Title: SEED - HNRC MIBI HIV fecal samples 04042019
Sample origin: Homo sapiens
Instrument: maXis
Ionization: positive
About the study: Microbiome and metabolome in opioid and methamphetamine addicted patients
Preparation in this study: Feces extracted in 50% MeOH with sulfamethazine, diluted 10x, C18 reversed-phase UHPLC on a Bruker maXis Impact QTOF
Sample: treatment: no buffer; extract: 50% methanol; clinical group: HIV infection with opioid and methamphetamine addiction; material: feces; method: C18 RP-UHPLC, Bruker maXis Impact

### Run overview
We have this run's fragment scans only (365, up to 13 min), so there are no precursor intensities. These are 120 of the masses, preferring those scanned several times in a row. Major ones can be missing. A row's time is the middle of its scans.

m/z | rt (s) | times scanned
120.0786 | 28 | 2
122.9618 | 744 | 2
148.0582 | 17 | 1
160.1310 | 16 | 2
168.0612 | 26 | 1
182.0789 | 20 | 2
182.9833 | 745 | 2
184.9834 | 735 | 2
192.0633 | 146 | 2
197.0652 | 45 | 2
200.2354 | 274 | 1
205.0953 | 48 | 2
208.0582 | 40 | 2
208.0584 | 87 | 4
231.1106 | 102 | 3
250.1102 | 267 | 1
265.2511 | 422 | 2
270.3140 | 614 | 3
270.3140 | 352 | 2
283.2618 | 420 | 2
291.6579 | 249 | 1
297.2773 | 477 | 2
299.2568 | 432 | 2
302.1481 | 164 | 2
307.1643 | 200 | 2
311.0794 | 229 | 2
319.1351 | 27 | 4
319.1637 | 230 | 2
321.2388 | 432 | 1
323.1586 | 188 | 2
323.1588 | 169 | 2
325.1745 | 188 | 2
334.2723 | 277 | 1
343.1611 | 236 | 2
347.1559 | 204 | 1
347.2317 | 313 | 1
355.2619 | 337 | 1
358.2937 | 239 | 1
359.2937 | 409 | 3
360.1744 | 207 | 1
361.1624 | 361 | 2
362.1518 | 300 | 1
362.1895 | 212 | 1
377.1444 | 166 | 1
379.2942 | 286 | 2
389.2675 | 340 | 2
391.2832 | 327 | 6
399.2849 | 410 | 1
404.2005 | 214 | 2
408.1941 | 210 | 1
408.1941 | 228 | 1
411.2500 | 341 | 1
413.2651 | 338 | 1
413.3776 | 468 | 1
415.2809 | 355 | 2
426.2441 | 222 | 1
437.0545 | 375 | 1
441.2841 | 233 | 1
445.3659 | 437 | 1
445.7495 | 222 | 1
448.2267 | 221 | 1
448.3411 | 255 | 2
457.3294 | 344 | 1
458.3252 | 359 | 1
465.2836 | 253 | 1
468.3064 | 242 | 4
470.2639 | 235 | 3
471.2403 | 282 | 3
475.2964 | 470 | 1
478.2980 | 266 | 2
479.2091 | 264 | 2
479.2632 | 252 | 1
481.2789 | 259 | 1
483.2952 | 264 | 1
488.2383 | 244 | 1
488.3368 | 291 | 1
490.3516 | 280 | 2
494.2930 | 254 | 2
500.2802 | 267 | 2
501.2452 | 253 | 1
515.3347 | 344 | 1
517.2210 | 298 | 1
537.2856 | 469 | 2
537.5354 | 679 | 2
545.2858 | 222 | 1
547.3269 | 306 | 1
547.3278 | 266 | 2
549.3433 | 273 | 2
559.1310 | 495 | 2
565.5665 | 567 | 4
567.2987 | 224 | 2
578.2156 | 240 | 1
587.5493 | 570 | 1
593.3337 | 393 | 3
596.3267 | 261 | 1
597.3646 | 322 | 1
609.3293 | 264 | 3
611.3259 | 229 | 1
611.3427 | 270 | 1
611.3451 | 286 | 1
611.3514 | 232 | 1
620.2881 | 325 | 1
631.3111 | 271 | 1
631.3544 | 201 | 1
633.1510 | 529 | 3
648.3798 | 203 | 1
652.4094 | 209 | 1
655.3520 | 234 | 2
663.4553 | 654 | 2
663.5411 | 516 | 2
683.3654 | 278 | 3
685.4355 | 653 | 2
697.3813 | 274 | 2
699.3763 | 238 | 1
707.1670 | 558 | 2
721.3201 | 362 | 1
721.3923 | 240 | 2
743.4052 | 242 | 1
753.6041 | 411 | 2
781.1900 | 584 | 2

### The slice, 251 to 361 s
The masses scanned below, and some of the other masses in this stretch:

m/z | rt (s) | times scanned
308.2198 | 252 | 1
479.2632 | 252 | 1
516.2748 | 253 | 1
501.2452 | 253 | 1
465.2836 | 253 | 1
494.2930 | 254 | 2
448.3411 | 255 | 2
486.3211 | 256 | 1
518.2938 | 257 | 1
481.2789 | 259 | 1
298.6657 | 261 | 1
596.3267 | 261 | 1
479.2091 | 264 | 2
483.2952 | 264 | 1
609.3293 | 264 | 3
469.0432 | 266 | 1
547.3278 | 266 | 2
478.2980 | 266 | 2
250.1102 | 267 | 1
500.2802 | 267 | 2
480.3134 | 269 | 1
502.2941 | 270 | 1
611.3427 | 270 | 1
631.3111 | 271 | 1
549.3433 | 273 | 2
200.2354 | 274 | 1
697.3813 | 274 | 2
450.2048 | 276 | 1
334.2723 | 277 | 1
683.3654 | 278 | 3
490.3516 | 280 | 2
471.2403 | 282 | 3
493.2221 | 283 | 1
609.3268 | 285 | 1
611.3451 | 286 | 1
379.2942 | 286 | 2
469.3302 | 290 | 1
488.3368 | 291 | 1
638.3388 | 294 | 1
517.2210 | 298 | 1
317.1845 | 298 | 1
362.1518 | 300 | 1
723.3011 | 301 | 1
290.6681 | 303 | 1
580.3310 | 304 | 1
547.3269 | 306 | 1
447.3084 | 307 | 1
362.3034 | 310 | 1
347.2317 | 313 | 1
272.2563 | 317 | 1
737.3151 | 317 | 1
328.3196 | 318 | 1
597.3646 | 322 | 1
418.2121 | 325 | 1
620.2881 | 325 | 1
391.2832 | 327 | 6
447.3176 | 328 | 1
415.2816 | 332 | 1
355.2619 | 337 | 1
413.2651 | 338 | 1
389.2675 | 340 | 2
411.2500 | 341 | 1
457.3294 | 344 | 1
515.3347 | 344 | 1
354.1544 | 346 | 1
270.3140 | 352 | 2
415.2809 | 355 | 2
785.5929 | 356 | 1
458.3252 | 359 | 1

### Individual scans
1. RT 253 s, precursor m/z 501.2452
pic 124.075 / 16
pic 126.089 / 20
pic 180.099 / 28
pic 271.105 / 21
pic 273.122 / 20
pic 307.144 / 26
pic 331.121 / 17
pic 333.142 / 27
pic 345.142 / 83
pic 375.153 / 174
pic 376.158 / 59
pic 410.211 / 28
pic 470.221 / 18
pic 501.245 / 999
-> By mass alone: 124.075 C7H10NO+. Ranked ion formulas (unconfirmed): C22H38N4O7P+ 0.08. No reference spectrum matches.

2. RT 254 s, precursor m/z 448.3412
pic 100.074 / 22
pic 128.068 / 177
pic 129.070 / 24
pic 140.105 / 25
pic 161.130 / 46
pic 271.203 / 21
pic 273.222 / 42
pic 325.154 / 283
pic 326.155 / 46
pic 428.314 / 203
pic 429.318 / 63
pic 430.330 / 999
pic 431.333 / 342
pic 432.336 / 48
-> Ion formula C27H46NO4+; adduct and structure open.

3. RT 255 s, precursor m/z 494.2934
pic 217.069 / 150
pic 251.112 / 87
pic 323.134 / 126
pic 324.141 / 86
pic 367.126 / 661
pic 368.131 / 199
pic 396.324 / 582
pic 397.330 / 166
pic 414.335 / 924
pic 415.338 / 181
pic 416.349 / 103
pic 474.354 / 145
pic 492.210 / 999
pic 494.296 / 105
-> Ion formula probably C27H44NO5S+. A better scan would help confirm this. Much of the strong signal is not assigned to this ion.

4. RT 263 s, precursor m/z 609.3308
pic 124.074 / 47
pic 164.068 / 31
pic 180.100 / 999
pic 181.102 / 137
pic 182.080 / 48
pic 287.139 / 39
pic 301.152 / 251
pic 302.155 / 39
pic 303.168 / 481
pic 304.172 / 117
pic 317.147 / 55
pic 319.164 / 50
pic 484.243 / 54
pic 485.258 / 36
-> Likely formula C33H44N4O7 ([M+H]+, ion C33H45N4O7+). Class: Tetrapyrroles and derivatives.
Peak formulas, by exact mass:
124.074 C7H10NO+
180.100 C10H14NO2+
182.080 C9H12NO3+
301.152 C17H21N2O3+
303.168 C17H23N2O3+
317.147 C17H21N2O4+
484.243 C31H34NO4+

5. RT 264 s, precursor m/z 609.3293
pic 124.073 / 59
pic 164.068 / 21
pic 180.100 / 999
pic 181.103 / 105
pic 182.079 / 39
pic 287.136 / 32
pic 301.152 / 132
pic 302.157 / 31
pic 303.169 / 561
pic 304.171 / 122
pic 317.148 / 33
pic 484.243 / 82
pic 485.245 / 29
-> Likely formula C33H44N4O7 ([M+H]+, ion C33H45N4O7+). Class: Tetrapyrroles and derivatives.
Peak formulas, by exact mass:
124.073 C7H10NO+
180.100 C10H14NO2+
301.152 C17H21N2O3+
484.243 C31H34NO4+

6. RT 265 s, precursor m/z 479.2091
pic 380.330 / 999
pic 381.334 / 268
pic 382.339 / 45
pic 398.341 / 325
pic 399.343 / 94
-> Ion formula C28H32ClN2O3+; adduct and structure open. A better scan would help confirm this. Much of the strong signal is not assigned to this ion.

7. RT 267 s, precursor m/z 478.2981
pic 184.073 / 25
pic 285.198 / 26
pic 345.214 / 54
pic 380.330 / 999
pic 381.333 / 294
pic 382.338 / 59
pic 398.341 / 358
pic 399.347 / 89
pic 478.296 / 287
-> Ion formula probably C27H44NO4S+. Class: Steroids and steroid derivatives.
Peak formulas, by exact mass:
380.330 C27H42N+ (loss of H2O4S)
478.296 precursor

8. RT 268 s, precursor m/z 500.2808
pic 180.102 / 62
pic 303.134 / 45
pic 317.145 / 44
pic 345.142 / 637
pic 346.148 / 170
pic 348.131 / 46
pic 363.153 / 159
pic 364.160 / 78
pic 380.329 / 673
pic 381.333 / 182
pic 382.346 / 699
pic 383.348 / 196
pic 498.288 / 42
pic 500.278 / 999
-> Ion formula probably C27H43NNaO4S+. A better scan would help confirm this.

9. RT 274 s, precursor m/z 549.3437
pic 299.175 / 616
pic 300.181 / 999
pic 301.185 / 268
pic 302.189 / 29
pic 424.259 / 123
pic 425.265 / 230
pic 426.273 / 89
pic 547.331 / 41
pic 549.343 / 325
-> Likely formula C32H44N4O4 ([M+H]+, ion C32H45N4O4+). Class: Tetrapyrroles and derivatives. A better scan would help confirm this.
Peak formulas, by exact mass:
299.175 C23H23+
424.259 C30H34NO+
425.265 C27H37O4+
549.343 precursor

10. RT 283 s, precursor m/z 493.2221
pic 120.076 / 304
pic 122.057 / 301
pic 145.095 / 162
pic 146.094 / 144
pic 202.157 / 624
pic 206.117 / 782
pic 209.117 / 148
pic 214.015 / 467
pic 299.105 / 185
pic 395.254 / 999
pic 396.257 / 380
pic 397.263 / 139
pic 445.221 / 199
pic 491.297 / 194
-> Ion formula probably C29H34ClN2O3+. A better scan would help confirm this.
Peak formulas, by exact mass:
122.057 C7H8NO+
145.095 C6H13N2O2+
146.094 C10H12N+
202.157 C14H20N+
206.117 C12H16NO2+
299.105 C21H15O2+

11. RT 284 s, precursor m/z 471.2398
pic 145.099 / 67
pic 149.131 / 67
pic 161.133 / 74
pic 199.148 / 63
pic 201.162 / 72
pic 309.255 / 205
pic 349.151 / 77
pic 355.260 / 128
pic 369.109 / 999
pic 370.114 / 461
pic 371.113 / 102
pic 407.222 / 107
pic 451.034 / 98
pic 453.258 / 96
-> Ion formula C24H39O7S+; adduct and structure open. A better scan would help confirm this. Much of the strong signal is not assigned to this ion.

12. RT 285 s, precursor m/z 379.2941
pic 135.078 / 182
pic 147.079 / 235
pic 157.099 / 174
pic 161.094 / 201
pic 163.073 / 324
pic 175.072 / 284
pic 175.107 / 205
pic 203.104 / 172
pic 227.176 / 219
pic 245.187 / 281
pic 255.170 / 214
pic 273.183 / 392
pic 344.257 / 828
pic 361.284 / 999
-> Likely formula C22H38N2O3 ([M+H]+, ion C22H39N2O3+).

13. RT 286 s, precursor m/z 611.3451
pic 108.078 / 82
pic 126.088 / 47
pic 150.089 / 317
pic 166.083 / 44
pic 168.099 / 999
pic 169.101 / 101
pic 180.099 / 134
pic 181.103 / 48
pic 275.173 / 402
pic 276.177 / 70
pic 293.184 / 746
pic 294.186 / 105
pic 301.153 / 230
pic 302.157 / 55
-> Ion formula probably C33H47N4O7+. Class: Tetrapyrroles and derivatives.
Peak formulas, by exact mass:
150.089 C9H12NO+
168.099 C9H14NO2+
275.173 C16H23N2O2+
293.184 C16H25N2O3+
301.153 C17H21N2O3+

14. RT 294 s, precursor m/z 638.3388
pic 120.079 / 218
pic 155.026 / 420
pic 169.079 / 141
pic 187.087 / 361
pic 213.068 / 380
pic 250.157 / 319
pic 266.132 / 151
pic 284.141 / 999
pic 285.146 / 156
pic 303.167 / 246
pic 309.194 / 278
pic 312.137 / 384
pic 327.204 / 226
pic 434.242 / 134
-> Likely formula C34H47N5O5S ([M+H]+, ion C34H48N5O5S+). Class: Carboxylic acids and derivatives.
Chance of each structure for C34H47N5O5S [M+H]+:
CC(=O)NC(Cc1ccccc1)C(O)CC(Cc1ccccc1)NC(=O)C(NC(=O)N(C)Cc1csc(C(C)(C)O)n1)C(C)C (in silico), p=12%
CC(=O)NC(Cc1ccccc1)CC(O)C(Cc1ccccc1)NC(=O)C(NC(=O)N(C)Cc1csc(C(C)(C)O)n1)C(C)C (in silico), p=4%
none of these, p=84%
Peak formulas, by exact mass:
120.079 C8H10N+
155.026 C6H7N2OS+
169.079 C4H13N2O5+
187.087 C8H15N2OS+
303.167 C17H23N2O3+

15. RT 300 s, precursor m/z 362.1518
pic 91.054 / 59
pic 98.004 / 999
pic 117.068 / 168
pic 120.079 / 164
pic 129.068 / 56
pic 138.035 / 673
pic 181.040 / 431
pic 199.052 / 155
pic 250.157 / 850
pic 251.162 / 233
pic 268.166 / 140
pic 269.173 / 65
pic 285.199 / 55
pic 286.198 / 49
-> By mass alone: 120.079 C8H10N+, 91.054 C7H7+. Often a marker: 120.079 (phenylalanine immonium); isomers are possible. No confident formula. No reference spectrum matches.

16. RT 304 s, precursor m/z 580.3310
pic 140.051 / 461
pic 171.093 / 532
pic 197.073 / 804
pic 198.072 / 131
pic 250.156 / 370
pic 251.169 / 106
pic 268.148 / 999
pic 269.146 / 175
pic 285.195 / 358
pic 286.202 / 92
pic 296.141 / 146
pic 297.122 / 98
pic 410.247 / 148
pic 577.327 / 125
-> Tentatively CC(C)c1nc(CN(C)C(=O)NC(C(=O)NC(Cc2ccccc2)CC(O)C(N)Cc2ccccc2)C(C)C)cs1 or a related isomer (C32H45N5O3S, [M+H]+). Class: Carboxylic acids and derivatives.
Chance of each structure for C32H45N5O3S [M+H]+:
CC(C)c1nc(CN(C)C(=O)NC(C(=O)NC(Cc2ccccc2)CC(O)C(N)Cc2ccccc2)C(C)C)cs1, p=47%
none of these, p=53%
Peak formulas, by exact mass:
140.051 C7H10NS+
171.093 C8H15N2S+
197.073 C9H13N2OS+
410.247 C26H36NOS+

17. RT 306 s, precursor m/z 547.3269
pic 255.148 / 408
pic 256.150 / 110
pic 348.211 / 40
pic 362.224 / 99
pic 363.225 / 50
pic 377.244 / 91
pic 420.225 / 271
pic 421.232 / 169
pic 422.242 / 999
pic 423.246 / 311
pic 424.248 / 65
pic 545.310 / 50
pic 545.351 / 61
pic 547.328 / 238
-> Ion formula probably C32H43N4O4+. Class: Tetrapyrroles and derivatives.
Peak formulas, by exact mass:
255.148 C16H19N2O+
348.211 C20H30NO4+
363.225 C20H31N2O4+
377.244 C26H33O2+
421.232 C27H33O4+
547.328 precursor

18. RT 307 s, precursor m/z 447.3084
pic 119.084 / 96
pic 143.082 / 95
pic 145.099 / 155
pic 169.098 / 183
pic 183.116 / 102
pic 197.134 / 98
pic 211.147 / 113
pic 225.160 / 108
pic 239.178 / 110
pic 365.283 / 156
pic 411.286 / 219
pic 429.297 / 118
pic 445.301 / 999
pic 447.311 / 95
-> Ion formula probably C27H43O5+. Class: Steroids and steroid derivatives.
Peak formulas, by exact mass:
119.084 C9H11+
145.099 C11H13+
169.098 C13H13+
183.116 C14H15+
211.147 C16H19+
225.160 C17H21+
239.178 C18H23+
365.283 C26H37O+
411.286 C27H39O3+ (loss of 2 H2O)
429.297 C27H41O4+ (loss of H2O)

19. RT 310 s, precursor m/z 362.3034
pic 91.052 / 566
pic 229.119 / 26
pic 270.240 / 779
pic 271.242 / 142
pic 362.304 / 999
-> Tentatively C[N+](C)(CCCCCCCCCCCCCC(=O)O)Cc1ccccc1 or a related isomer (C23H40NO2, [M]+).
Peak formulas, by exact mass:
91.052 C7H7+
270.240 C16H32NO2+ (loss of C7H8)
362.304 precursor

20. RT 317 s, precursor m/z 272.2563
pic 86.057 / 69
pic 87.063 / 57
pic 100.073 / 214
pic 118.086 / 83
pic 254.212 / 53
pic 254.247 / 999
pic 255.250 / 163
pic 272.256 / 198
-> Ion formula probably C16H34NO2+. A better scan would help confirm this.
Peak formulas, by exact mass:
254.247 C16H32NO+ (loss of H2O)
272.256 precursor

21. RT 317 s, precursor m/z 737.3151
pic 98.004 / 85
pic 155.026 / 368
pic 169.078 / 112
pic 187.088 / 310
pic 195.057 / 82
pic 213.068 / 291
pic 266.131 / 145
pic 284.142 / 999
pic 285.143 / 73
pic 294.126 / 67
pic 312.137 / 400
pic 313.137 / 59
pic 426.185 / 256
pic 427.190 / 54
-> Tentatively Hydroxy Ritonavir, CC(C)C(NC(=O)N(C)Cc1csc(C(C)(C)O)n1)C(=O)NC(Cc1ccccc1)CC(O)C(Cc1ccccc1)NC(=O)OCc1cncs1 (C37H48N6O6S2, [M+H]+). Class: Carboxylic acids and derivatives.
Chance of each structure for C37H48N6O6S2 [M+H]+:
Hydroxy Ritonavir, CC(C)C(NC(=O)N(C)Cc1csc(C(C)(C)O)n1)C(=O)NC(Cc1ccccc1)CC(O)C(Cc1ccccc1)NC(=O)OCc1cncs1, p=66%
none of these, p=34%
Peak formulas, by exact mass:
98.004 C4H4NS+
155.026 C6H7N2OS+
169.078 C8H13N2S+
187.088 C8H15N2OS+
195.057 C9H11N2OS+

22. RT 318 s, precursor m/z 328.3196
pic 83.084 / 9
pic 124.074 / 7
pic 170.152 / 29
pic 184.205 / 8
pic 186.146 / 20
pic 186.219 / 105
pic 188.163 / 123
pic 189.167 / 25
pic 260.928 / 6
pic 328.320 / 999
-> Likely formula C20H42NO2 ([M]+, ion C20H42NO2+).
Chance of each structure for C20H41NO2 [M]+:
8-[decyl(dimethyl)azaniumyl]octanoate, CCCCCCCCCC[N+](C)(C)CCCCCCCC(=O)[O-], p=18%
none of these, p=82%
Peak formulas, by exact mass:
83.084 C6H11+
170.152 C10H20NO+
184.205 C12H26N+
186.146 C10H20NO2+
186.219 C12H28N+
188.163 C10H22NO2+
328.320 precursor

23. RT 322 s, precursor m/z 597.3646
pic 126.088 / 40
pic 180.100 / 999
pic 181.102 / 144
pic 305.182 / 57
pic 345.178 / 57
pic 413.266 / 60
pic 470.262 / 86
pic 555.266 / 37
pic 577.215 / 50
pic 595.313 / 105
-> Tentatively Stercobilinogen, CCC1C(=O)NC(Cc2[nH]c(Cc3[nH]c(CC4NC(=O)C(C)C4CC)c(C)c3CCC(=O)O)c(CCC(=O)O)c2C)C1C or a related isomer (C33H48N4O6, [M+H]+). Class: Tetrapyrroles and derivatives.
Chance of each structure for C33H48N4O6 [M+H]+:
Stercobilinogen, CCC1C(=O)NC(Cc2[nH]c(Cc3[nH]c(CC4NC(=O)C(C)C4CC)c(C)c3CCC(=O)O)c(CCC(=O)O)c2C)C1C, p=41%
none of these, p=59%
Peak formulas, by exact mass:
180.100 C10H14NO2+
305.182 C17H25N2O3+
345.178 C19H25N2O4+

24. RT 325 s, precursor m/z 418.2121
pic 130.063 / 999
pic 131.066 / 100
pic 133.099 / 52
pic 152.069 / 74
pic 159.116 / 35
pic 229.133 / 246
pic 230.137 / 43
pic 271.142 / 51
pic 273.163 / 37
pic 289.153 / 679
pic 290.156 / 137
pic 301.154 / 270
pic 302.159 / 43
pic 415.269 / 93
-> Likely formula C25H27N3O3 ([M+H]+, ion C25H28N3O3+).
Peak formulas, by exact mass:
130.063 C9H8N+
133.099 C10H13+
152.069 C8H10NO2+
271.142 C16H19N2O2+
301.154 C22H21O+

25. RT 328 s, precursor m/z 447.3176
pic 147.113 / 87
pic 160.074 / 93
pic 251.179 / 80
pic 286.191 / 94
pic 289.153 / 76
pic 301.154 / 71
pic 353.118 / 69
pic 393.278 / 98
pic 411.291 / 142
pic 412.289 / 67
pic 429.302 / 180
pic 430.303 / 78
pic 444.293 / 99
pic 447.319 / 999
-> Precursor loses H2O to 429.302, 2 H2O to 411.291. No confident formula. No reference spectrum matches.

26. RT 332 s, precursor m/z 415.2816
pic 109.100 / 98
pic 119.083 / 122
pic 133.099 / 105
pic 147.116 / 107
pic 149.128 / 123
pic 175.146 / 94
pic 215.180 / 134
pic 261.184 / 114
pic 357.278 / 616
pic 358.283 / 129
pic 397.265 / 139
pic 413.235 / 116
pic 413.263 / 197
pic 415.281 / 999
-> Ion formula probably C24H40NaO4+.

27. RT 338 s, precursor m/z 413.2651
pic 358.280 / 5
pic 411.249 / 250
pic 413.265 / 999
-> Ion formula C24H38NaO4+; adduct and structure open. A better scan would help confirm this.

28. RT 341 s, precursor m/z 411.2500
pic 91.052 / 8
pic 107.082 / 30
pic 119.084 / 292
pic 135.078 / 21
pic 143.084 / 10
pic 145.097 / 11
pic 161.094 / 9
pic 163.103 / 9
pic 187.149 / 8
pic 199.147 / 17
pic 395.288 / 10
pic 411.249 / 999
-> Ion formula probably C24H36NaO4+. A better scan would help confirm this.
Peak formulas, by exact mass:
119.084 C9H11+
135.078 C9H11O+
199.147 C15H19+
411.249 precursor

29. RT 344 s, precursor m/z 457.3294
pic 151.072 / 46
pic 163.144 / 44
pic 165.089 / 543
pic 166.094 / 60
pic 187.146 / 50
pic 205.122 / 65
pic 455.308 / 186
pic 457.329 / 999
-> Ion formula probably C29H45O4+.
Chance of each structure for C29H44O4 [M+H]+:
CC(=CCCC(C)=CCCC(C)(O)CCc1c(C)c(O)c(C)c(C)c1O)CCC=C1COC1, p=16%
COc1cc(C)c(OC)c(CC=C(C)CCC=C(C)CCCC(C)C(=O)CC2OC2(C)C)c1, p=5%
none of these, p=79%
Peak formulas, by exact mass:
165.089 C10H13O2+
187.146 C14H19+
205.122 C13H17O2+
457.329 precursor

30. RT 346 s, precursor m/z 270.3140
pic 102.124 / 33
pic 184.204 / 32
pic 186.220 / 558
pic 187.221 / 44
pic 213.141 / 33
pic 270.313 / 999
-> Ion formula probably C18H40N+.
Peak formulas, by exact mass:
184.204 C12H26N+ (loss of C6H14)
186.220 C12H28N+ (loss of C6H12)
270.313 precursor

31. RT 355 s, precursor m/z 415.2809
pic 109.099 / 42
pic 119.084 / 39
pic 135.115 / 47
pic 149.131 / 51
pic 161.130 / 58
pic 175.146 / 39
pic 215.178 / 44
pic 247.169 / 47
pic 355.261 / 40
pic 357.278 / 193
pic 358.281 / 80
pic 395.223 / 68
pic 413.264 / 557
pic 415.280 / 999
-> Ion formula C24H40NaO4+; adduct and structure open.

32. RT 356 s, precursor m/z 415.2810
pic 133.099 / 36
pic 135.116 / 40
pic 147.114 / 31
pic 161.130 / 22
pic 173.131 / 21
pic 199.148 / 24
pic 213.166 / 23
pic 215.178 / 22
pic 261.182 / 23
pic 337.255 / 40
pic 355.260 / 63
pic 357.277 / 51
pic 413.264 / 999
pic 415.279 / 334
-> Ion formula C24H40NaO4+; adduct and structure open.

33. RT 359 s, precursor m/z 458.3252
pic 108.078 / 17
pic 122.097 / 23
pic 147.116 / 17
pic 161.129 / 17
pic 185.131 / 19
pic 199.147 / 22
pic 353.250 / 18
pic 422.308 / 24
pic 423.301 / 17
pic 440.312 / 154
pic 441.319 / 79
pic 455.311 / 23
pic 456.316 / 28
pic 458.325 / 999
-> Ion formula probably C28H44NO4+.
Peak formulas, by exact mass:
147.116 C11H15+
185.131 C14H17+
199.147 C15H19+
440.312 C28H42NO3+ (loss of H2O)
458.325 precursor

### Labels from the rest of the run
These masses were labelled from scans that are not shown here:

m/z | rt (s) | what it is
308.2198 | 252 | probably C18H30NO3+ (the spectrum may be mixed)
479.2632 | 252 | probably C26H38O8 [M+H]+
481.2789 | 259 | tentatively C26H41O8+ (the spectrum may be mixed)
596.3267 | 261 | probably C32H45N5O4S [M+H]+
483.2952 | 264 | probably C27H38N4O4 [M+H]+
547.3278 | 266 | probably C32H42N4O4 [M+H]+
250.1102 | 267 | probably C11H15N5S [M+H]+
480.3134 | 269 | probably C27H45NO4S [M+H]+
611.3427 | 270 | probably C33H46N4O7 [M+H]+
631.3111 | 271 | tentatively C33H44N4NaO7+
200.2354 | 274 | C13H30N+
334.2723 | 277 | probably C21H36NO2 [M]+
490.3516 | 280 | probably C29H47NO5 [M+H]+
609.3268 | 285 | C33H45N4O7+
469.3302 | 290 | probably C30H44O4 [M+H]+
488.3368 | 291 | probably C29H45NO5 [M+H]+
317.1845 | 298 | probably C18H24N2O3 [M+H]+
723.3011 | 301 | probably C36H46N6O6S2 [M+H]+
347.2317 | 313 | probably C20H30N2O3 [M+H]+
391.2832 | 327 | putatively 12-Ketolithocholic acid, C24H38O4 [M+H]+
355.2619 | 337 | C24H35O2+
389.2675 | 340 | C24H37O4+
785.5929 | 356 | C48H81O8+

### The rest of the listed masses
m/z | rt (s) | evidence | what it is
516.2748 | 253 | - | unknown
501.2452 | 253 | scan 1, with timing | probably [M+Na]+ of the molecule that gives 479.2632 (C26H38O8)
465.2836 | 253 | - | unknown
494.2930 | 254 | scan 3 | tentatively C27H44NO5S+ (the spectrum may be mixed)
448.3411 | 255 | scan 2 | probably C27H46NO4+
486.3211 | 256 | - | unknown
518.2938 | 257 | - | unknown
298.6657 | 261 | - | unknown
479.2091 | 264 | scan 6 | probably C28H32ClN2O3+ (the spectrum may be mixed)
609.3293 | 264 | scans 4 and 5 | probably C33H44N4O7 [M+H]+
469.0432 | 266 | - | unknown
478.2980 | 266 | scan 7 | tentatively C27H44NO4S+
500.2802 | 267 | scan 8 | tentatively C27H43NNaO4S+
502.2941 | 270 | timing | probably [M+Na]+ of the molecule that gives 480.3134 (C27H45NO4S)
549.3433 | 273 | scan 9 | probably C32H44N4O4 [M+H]+
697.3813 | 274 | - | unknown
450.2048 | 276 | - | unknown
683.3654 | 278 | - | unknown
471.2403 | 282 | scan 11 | probably C24H39O7S+ (the spectrum may be mixed)
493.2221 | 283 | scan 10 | tentatively C29H34ClN2O3+
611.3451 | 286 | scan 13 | tentatively C33H47N4O7+
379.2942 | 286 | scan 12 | probably C22H38N2O3 [M+H]+
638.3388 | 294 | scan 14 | probably C34H47N5O5S [M+H]+
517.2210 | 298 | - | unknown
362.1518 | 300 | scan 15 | unknown
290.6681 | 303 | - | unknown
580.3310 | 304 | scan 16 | tentatively CC(C)c1nc(CN(C)C(=O)NC(C(=O)NC(Cc2ccccc2)CC(O)C(N)Cc2ccccc2)C(C)C)cs1 or an isomer, C32H45N5O3S [M+H]+
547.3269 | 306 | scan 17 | tentatively C32H43N4O4+
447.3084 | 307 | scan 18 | tentatively C27H43O5+
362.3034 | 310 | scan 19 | tentatively C[N+](C)(CCCCCCCCCCCCCC(=O)O)Cc1ccccc1 or an isomer, C23H40NO2 [M]+
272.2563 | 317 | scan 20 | tentatively C16H34NO2+
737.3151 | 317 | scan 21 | tentatively Hydroxy Ritonavir, C37H48N6O6S2 [M+H]+
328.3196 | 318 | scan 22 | probably C20H42NO2 [M]+
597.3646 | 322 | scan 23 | tentatively Stercobilinogen or an isomer, C33H48N4O6 [M+H]+
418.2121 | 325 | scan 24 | probably C25H27N3O3 [M+H]+
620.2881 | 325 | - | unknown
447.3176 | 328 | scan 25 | unknown
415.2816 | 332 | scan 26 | tentatively C24H40NaO4+
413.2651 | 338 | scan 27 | probably C24H38NaO4+
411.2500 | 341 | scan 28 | tentatively C24H36NaO4+
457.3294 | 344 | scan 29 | tentatively C29H45O4+
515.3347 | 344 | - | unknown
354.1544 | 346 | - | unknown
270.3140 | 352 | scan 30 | tentatively C18H40N+
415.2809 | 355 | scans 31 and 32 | probably C24H40NaO4+
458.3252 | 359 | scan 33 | tentatively C28H44NO4+

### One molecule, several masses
- At 252 s, 2 masses probably come from one molecule, C26H38O8: 479.2632 [M+H]+ and 501.2452 [M+Na]+.
- At 269 s, 2 masses probably come from one molecule, C27H45NO4S: 480.3134 [M+H]+ and 502.2941 [M+Na]+.